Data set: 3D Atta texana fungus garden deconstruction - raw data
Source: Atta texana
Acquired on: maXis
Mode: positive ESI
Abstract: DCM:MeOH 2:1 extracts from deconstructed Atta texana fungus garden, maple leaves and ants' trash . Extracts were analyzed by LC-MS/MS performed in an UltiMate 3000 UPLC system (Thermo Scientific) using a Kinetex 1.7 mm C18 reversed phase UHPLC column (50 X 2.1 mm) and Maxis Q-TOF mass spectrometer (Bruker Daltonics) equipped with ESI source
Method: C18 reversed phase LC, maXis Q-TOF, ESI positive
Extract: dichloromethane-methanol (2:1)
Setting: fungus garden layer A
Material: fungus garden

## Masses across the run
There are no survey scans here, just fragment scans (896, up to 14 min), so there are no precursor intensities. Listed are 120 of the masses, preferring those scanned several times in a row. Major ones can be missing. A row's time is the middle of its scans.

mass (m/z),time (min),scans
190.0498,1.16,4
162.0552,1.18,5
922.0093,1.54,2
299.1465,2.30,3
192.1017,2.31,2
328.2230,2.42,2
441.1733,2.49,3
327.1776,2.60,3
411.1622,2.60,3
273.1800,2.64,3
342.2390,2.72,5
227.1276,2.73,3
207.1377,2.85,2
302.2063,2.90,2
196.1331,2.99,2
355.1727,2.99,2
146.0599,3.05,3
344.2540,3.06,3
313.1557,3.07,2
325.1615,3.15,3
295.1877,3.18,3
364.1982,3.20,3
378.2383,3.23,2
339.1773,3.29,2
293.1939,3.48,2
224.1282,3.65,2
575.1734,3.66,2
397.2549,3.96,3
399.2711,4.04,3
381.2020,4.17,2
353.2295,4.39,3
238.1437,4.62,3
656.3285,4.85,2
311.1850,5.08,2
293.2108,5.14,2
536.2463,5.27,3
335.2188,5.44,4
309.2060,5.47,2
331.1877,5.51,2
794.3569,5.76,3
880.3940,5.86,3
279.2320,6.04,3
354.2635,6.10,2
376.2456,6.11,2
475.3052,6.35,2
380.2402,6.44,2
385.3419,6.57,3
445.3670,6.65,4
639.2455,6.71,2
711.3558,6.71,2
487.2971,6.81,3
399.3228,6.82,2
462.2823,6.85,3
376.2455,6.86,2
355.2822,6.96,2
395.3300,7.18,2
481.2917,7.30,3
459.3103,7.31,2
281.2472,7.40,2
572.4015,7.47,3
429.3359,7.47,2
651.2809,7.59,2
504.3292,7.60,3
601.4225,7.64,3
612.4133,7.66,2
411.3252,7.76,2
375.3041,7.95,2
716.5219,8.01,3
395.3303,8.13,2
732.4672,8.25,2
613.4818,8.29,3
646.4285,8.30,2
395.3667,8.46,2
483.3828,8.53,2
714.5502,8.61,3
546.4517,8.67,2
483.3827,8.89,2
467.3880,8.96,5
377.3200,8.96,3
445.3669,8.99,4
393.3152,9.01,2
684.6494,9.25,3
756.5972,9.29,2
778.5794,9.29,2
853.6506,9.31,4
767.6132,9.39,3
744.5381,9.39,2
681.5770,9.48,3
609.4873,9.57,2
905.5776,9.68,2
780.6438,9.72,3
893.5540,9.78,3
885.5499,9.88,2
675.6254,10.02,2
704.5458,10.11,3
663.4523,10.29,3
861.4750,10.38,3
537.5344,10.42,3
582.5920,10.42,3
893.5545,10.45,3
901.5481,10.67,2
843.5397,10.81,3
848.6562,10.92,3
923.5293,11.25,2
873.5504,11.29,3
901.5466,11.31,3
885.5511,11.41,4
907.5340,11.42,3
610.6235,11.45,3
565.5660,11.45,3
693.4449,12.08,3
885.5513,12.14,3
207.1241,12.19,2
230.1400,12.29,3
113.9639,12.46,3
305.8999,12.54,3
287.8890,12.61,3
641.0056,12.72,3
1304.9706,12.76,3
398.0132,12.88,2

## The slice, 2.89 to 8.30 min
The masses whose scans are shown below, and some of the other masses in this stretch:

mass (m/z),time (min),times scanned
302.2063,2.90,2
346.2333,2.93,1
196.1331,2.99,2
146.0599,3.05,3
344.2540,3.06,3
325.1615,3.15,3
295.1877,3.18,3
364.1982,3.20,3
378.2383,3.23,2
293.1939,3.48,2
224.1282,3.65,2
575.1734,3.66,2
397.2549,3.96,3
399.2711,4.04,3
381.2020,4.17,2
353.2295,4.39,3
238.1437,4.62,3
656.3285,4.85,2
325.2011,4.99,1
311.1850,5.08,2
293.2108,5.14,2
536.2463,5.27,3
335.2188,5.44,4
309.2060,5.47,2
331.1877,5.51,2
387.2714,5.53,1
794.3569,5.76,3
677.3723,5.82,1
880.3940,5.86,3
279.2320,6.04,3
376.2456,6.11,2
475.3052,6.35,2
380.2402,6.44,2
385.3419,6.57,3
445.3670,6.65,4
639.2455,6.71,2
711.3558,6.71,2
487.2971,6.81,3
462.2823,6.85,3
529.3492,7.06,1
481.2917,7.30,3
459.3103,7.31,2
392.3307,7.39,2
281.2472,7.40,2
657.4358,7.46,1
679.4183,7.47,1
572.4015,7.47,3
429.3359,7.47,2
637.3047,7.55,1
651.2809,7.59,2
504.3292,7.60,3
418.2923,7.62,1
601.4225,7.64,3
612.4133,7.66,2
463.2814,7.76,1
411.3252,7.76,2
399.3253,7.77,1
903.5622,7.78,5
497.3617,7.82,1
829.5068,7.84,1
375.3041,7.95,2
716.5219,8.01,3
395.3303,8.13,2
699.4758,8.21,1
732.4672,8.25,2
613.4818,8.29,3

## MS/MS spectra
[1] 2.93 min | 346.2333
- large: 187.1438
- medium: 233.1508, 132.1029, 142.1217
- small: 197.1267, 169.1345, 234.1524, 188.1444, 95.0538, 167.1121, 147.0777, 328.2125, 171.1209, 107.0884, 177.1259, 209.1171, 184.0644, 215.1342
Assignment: Best ion formula, uncertain: C16H32N3O5+. Estimated probability 0.83.
Peak assignments: 233.1508 = C13H19N3O+•; 187.1438 = C9H19N2O2+; 142.1217 = C8H16NO+
Candidates for C16H31N3O5 [M+H]+, with the chance of each: Thr-Leu-Ile, CCC(C)C(NC(=O)C(CC(C)C)NC(=O)C(N)C(C)O)C(=O)O, p=15%; Thr-Leu-Leu, CC(C)CC(NC(=O)C(CC(C)C)NC(=O)C(N)C(C)O)C(=O)O, p=14%; Thr-Ile-Ile, CCC(C)C(NC(=O)C(NC(=O)C(N)C(C)O)C(C)CC)C(=O)O, p=11%; Thr-Ile-Leu, CCC(C)C(NC(=O)C(N)C(C)O)C(=O)NC(CC(C)C)C(=O)O, p=6%; other, p=54%

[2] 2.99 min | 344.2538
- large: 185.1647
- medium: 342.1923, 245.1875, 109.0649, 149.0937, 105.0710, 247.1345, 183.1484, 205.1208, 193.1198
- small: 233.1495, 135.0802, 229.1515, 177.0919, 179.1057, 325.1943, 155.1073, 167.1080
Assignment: Likely formula C17H33N3O4 ([M+H]+, ion C17H34N3O4+). A better scan would help confirm this. Estimated probability 0.70.
Peak assignments: 245.1875 = C15H23N3+•; 233.1495 = C10H21N2O4+; 185.1647 = C10H21N2O+; 183.1484 = C10H19N2O+; 179.1057 = C11H15O2+; 155.1073 = C9H15O2+; 149.0937 = C8H11N3+•; 135.0802 = C9H11O+; 109.0649 = C7H9O+
Candidates for C17H33N3O4 [M+H]+, with the chance of each: Val-Ile-Ile, CCC(C)C(NC(=O)C(NC(=O)C(N)C(C)C)C(C)CC)C(=O)O, p=23%; Val-Leu-Ile, CCC(C)C(NC(=O)C(CC(C)C)NC(=O)C(N)C(C)C)C(=O)O, p=9%; Val-Ile-Leu, CCC(C)C(NC(=O)C(N)C(C)C)C(=O)NC(CC(C)C)C(=O)O, p=3%; other, p=65%

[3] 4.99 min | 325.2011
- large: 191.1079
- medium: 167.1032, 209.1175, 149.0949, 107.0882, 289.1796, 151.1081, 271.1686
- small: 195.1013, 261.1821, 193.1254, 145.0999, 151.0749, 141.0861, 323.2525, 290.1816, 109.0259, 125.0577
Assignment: Best ion formula, uncertain: C18H29O5+. A better scan would help confirm this.

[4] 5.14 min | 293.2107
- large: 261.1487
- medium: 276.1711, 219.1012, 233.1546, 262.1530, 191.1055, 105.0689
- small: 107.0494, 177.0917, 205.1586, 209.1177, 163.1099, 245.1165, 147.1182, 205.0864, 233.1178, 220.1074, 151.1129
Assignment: Ion formula C18H29O3+; adduct and structure open. A better scan would help confirm this. Much of the strong signal is not assigned to this ion.

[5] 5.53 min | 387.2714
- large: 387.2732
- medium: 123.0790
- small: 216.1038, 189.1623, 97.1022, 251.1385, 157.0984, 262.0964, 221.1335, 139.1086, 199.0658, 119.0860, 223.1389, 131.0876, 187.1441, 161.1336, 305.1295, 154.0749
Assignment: Fragments with one fitting formula: 119.0860 C9H11+.

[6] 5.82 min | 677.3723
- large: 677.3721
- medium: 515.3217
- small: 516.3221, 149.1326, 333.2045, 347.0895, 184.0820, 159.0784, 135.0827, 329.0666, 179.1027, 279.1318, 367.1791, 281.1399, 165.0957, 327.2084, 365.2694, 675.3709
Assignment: Best ion formula, uncertain: C31H58NaO14+. A better scan would help confirm this.

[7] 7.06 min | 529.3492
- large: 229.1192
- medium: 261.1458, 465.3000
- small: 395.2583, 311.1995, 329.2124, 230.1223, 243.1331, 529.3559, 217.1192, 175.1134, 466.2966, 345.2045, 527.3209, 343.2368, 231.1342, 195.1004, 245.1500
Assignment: No annotation.

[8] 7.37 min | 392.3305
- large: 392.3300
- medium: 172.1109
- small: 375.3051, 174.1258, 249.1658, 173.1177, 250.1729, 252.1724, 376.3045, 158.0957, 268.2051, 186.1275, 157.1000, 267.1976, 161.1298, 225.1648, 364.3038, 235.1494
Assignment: Best ion formula, uncertain: C28H42N+. This ion alone may not settle the call.

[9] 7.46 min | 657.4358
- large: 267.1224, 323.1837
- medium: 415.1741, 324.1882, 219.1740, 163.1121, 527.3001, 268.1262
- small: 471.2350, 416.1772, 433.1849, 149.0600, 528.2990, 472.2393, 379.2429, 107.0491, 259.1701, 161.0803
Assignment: [M+H]+ of C39H60O8; best candidate, uncertain: CC(C)(C)c1cc(CCC(=O)OCC(CO)(CO)COC(=O)CCc2cc(C(C)(C)C)c(O)c(C(C)(C)C)c2)cc(C(C)(C)C)c1O. Estimated probability 0.65. Class: Benzene and substituted derivatives.
Peak assignments: 527.3001 = C31H43O7+; 471.2350 = C27H35O7+; 433.1849 = C23H29O8+; 415.1741 = C23H27O7+; 323.1837 = C18H27O5+; 267.1224 = C14H19O5+; 219.1740 = C15H23O+; 163.1121 = C11H15O+; 149.0600 = C9H9O2+; 107.0491 = C7H7O+
Candidates for C39H60O8 [M+H]+, with the chance of each: CC(C)(C)c1cc(CCC(=O)OCC(CO)(CO)COC(=O)CCc2cc(C(C)(C)C)c(O)c(C(C)(C)C)c2)cc(C(C)(C)C)c1O, p=65%; CC(C)(C)c1cc(CCC(=O)OCC(C)(COC(=O)CCc2cc(C(C)(C)C)c(O)c(C(C)(C)C)c2)C(O)O)cc(C(C)(C)C)c1O, p=7%; other, p=28%

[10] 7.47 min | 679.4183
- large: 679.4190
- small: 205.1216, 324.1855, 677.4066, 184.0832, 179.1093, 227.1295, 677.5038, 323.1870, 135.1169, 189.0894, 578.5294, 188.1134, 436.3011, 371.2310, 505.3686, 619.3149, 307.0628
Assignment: Elutes with scan 9, and together they fit one molecule, C39H60O8, as [M+H]+ there and [M+Na]+ here. That would make the ion C39H60NaO8+.

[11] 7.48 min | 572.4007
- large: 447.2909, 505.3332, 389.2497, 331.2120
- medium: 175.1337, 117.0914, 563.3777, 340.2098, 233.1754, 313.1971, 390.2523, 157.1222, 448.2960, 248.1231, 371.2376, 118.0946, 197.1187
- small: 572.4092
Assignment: Fragments with one fitting formula: 157.1222 C9H17O2+, 117.0914 C6H13O2+.

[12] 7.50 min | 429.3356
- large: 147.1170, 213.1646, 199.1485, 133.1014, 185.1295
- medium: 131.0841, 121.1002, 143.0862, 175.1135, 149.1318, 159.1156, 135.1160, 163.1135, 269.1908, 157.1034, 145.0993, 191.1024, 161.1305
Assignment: Likely formula C28H44O3 ([M+H]+, ion C28H45O3+).

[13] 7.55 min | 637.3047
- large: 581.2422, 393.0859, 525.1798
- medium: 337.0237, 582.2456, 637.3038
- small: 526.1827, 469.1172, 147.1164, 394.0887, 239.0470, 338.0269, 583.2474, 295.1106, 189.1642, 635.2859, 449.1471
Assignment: Best ion formula, uncertain: C33H51O8P2+. Estimated probability 0.58.
Peak assignments: 637.3038 = precursor; 581.2422 = C29H43O8P2+ loss of C4H8; 525.1798 = C25H35O8P2+; 469.1172 = C21H27O8P2+; 393.0859 = C15H23O8P2+; 337.0237 = C11H15O8P2+; 239.0470 = C11H12O4P+; 147.1164 = C11H15+
Candidates for C33H50O8P2 [M+H]+, with the chance of each: CC(C)(C)c1ccc(OP2(=O)OCC3(CO2)COP(=O)(Oc2ccc(C(C)(C)C)cc2C(C)(C)C)OC3)c(C(C)(C)C)c1, p=47%; other, p=53%

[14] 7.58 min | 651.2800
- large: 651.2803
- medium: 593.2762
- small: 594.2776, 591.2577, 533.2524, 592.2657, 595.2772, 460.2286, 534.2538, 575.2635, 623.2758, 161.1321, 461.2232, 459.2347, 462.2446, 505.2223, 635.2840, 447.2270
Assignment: Losses from the precursor: C2H4O2 to 591.2577. Fragments with one fitting formula: 161.1321 C12H17+.

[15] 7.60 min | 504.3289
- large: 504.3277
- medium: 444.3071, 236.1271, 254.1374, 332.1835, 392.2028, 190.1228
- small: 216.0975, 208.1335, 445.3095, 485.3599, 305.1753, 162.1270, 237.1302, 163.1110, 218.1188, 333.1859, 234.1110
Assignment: Best ion formula, uncertain: C27H47NNaO6+. Estimated probability 0.61.
Peak assignments: 504.3277 = precursor; 444.3071 = C25H43NNaO4+ loss of C2H4O2; 392.2028 = C19H31NNaO6+; 332.1835 = C17H27NNaO4+; 305.1753 = C18H25O4+; 236.1271 = C13H18NO3+; 234.1110 = C11H17NNaO3+; 208.1335 = C12H18NO2+; 190.1228 = C12H16NO+; 163.1110 = C11H15O+; 162.1270 = C11H16N+

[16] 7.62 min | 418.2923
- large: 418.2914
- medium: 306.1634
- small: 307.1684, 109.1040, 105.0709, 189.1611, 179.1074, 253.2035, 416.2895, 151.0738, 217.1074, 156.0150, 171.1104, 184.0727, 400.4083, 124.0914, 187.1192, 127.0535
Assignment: Fragments with one fitting formula: 127.0535 C10H7+.

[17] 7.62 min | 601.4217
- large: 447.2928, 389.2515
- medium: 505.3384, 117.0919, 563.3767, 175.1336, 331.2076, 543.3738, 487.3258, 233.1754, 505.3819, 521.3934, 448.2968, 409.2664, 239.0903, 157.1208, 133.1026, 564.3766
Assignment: Unassigned.

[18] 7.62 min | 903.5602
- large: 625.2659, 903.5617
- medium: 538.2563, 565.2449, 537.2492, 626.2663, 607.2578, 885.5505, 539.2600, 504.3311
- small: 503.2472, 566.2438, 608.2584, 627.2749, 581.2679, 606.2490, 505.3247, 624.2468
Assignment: Likely formula C55H74N4O7 ([M+H]+, ion C55H75N4O7+). Estimated probability 0.70.
Peak assignments: 903.5617 = precursor; 885.5505 = C55H73N4O6+ loss of H2O; 625.2659 = C35H37N4O7+; 607.2578 = C35H35N4O6+; 606.2490 = C37H36NO7+; 565.2449 = C33H33N4O5+; 537.2492 = C32H33N4O4+; 505.3247 = C28H45N2O6+; 504.3311 = C29H46NO6+; 503.2472 = C25H35N4O7+
Candidates for C55H74N4O7 [M+H]+, with the chance of each: C=Cc1c(C)c2cc3nc(c4c5nc(cc6[nH]c(cc1[nH]2)c(C)c6CC)C(C)=C5C(=O)OC4(O)C(=O)OC)C(CCC(=O)OCC=C(C)CCCC(C)CCCC(C)CCCC(C)C)C3C, p=35%; other, p=65%

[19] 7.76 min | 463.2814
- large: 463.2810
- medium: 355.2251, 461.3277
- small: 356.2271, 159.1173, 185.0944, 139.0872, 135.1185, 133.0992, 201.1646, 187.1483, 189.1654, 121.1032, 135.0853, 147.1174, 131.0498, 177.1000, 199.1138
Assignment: Best ion formula, uncertain: C28H40NaO4+. A better scan would help confirm this. Estimated probability 0.73.
Peak assignments: 463.2810 = precursor; 201.1646 = C15H21+; 187.1483 = C14H19+; 185.0944 = C11H14NaO+; 159.1173 = C12H15+; 147.1174 = C11H15+; 131.0498 = C9H7O+
Candidates for C28H40O4 [M+Na]+, with the chance of each: Jiangxienone, CC(C)C(C)C=CC(C)C1CCC2C(=CC(=O)OC3(C)CCC=CC3=O)C(=O)CCC21C, p=24%; CC(C)C(C)CCC(C)C1C=CC2C(=CC(=O)OC3(C)CCC=CC3=O)C(=O)CCC21C (in silico), p=3%; (14beta,22e)-9,14-dihydroxyergosta-4,7,22-triene-3,6-dione, CC(C)C(C)C=CC(C)C1CCC2(O)C3=CC(=O)C4=CC(=O)CCC4(C)C3(O)CCC12C, p=3%; other, p=70%

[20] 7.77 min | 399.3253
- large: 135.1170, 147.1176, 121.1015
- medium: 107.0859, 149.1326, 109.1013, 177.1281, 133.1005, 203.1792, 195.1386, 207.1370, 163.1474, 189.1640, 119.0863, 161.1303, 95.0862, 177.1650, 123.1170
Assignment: Best ion formula, uncertain: C27H43O2+. Estimated probability 0.82.
Peak assignments: 207.1370 = C13H19O2+; 203.1792 = C15H23+; 195.1386 = C12H19O2+; 189.1640 = C14H21+; 177.1281 = C12H17O+; 163.1474 = C12H19+; 149.1326 = C11H17+; 147.1176 = C11H15+; 135.1170 = C10H15+; 133.1005 = C10H13+; 123.1170 = C9H15+; 121.1015 = C9H13+; 119.0863 = C9H11+; 109.1013 = C8H13+; 107.0859 = C8H11+; 95.0862 = C7H11+

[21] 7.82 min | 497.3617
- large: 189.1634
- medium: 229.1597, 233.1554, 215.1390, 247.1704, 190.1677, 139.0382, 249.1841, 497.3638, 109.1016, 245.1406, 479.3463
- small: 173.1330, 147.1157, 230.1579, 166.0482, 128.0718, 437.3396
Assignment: Ion formula C32H49O4+; adduct and structure open. A better scan would help confirm this.

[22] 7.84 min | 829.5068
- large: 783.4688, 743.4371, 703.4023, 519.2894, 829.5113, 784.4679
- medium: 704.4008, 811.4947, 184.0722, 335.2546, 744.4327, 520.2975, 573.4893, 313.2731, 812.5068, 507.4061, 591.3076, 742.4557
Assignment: Losses from the precursor: H2O to 811.4947.

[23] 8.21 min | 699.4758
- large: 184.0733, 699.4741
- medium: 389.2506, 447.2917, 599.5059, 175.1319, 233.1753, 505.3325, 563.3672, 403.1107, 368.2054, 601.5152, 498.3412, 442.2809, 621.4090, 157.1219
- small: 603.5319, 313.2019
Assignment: No confident match or formula.

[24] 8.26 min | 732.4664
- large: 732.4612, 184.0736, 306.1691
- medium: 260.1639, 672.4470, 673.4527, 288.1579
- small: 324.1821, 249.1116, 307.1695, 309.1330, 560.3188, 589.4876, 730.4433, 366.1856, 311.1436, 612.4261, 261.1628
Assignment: Losses from the precursor: C2H4O2 to 672.4470.

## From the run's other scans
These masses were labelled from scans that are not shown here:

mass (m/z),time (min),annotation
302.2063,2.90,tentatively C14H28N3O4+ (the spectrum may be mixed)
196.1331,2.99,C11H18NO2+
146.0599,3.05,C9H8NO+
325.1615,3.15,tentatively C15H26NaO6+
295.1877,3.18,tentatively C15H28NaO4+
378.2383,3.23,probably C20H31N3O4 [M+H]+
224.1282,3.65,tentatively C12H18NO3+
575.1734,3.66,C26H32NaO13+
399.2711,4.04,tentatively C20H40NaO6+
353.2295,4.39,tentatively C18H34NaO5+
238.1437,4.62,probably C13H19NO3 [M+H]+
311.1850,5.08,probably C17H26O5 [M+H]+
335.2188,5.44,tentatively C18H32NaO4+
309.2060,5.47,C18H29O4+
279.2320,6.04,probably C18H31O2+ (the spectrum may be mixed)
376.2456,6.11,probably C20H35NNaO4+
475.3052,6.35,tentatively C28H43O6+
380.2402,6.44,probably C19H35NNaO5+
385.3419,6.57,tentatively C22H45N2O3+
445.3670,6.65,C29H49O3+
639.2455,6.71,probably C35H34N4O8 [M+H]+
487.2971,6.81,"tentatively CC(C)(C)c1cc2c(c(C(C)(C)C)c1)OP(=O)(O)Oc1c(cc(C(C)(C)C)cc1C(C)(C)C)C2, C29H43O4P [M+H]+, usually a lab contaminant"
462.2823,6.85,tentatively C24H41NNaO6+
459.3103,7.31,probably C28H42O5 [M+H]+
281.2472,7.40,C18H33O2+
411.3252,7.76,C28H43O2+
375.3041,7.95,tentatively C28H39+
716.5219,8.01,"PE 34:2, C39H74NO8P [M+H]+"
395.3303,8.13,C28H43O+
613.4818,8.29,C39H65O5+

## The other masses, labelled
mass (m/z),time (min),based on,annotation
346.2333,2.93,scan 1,tentatively C16H32N3O5+
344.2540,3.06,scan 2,probably C17H33N3O4 [M+H]+
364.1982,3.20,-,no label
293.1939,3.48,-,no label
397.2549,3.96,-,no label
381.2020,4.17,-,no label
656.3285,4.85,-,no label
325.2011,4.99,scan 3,tentatively C18H29O5+
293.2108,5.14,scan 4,probably C18H29O3+ (the spectrum may be mixed)
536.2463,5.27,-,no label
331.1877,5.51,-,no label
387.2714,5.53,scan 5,no label
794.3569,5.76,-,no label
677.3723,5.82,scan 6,tentatively C31H58NaO14+
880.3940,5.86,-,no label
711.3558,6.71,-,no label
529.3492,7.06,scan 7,no label
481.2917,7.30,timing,probably [M+Na]+ of the molecule that gives 459.3103 (C28H42O5)
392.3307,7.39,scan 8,tentatively C28H42N+
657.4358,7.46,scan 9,"tentatively CC(C)(C)c1cc(CCC(=O)OCC(CO)(CO)COC(=O)CCc2cc(C(C)(C)C)c(O)c(C(C)(C)C)c2)cc(C(C)(C)C)c1O, C39H60O8 [M+H]+, usually a lab contaminant"
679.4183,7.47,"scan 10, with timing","probably [M+Na]+ of the molecule that gives 657.4358 (C39H60O8), usually a lab contaminant"
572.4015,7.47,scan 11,no label
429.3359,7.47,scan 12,probably C28H44O3 [M+H]+
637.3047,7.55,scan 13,tentatively C33H51O8P2+
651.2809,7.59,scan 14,no label
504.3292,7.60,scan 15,tentatively C27H47NNaO6+
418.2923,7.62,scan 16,no label
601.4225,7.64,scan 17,no label
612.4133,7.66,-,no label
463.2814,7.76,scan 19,tentatively C28H40NaO4+
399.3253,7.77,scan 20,tentatively C27H43O2+
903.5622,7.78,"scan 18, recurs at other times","probably C55H74N4O7 [M+H]+ (perhaps background, or a peak's tail)"
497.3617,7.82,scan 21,probably C32H49O4+
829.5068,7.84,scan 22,no label
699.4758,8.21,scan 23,no label
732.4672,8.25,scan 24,no label

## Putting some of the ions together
- At 7.31 min, 2 masses probably come from one molecule, C28H42O5: 459.3103 [M+H]+ and 481.2917 [M+Na]+.
- At 7.46 min, 2 masses probably come from one molecule, tentatively CC(C)(C)c1cc(CCC(=O)OCC(CO)(CO)COC(=O)CCc2cc(C(C)(C)C)c(O)c(C(C)(C)C)c2)cc(C(C)(C)C)c1O (C39H60O8), usually a lab contaminant: 657.4358 [M+H]+ and 679.4183 [M+Na]+.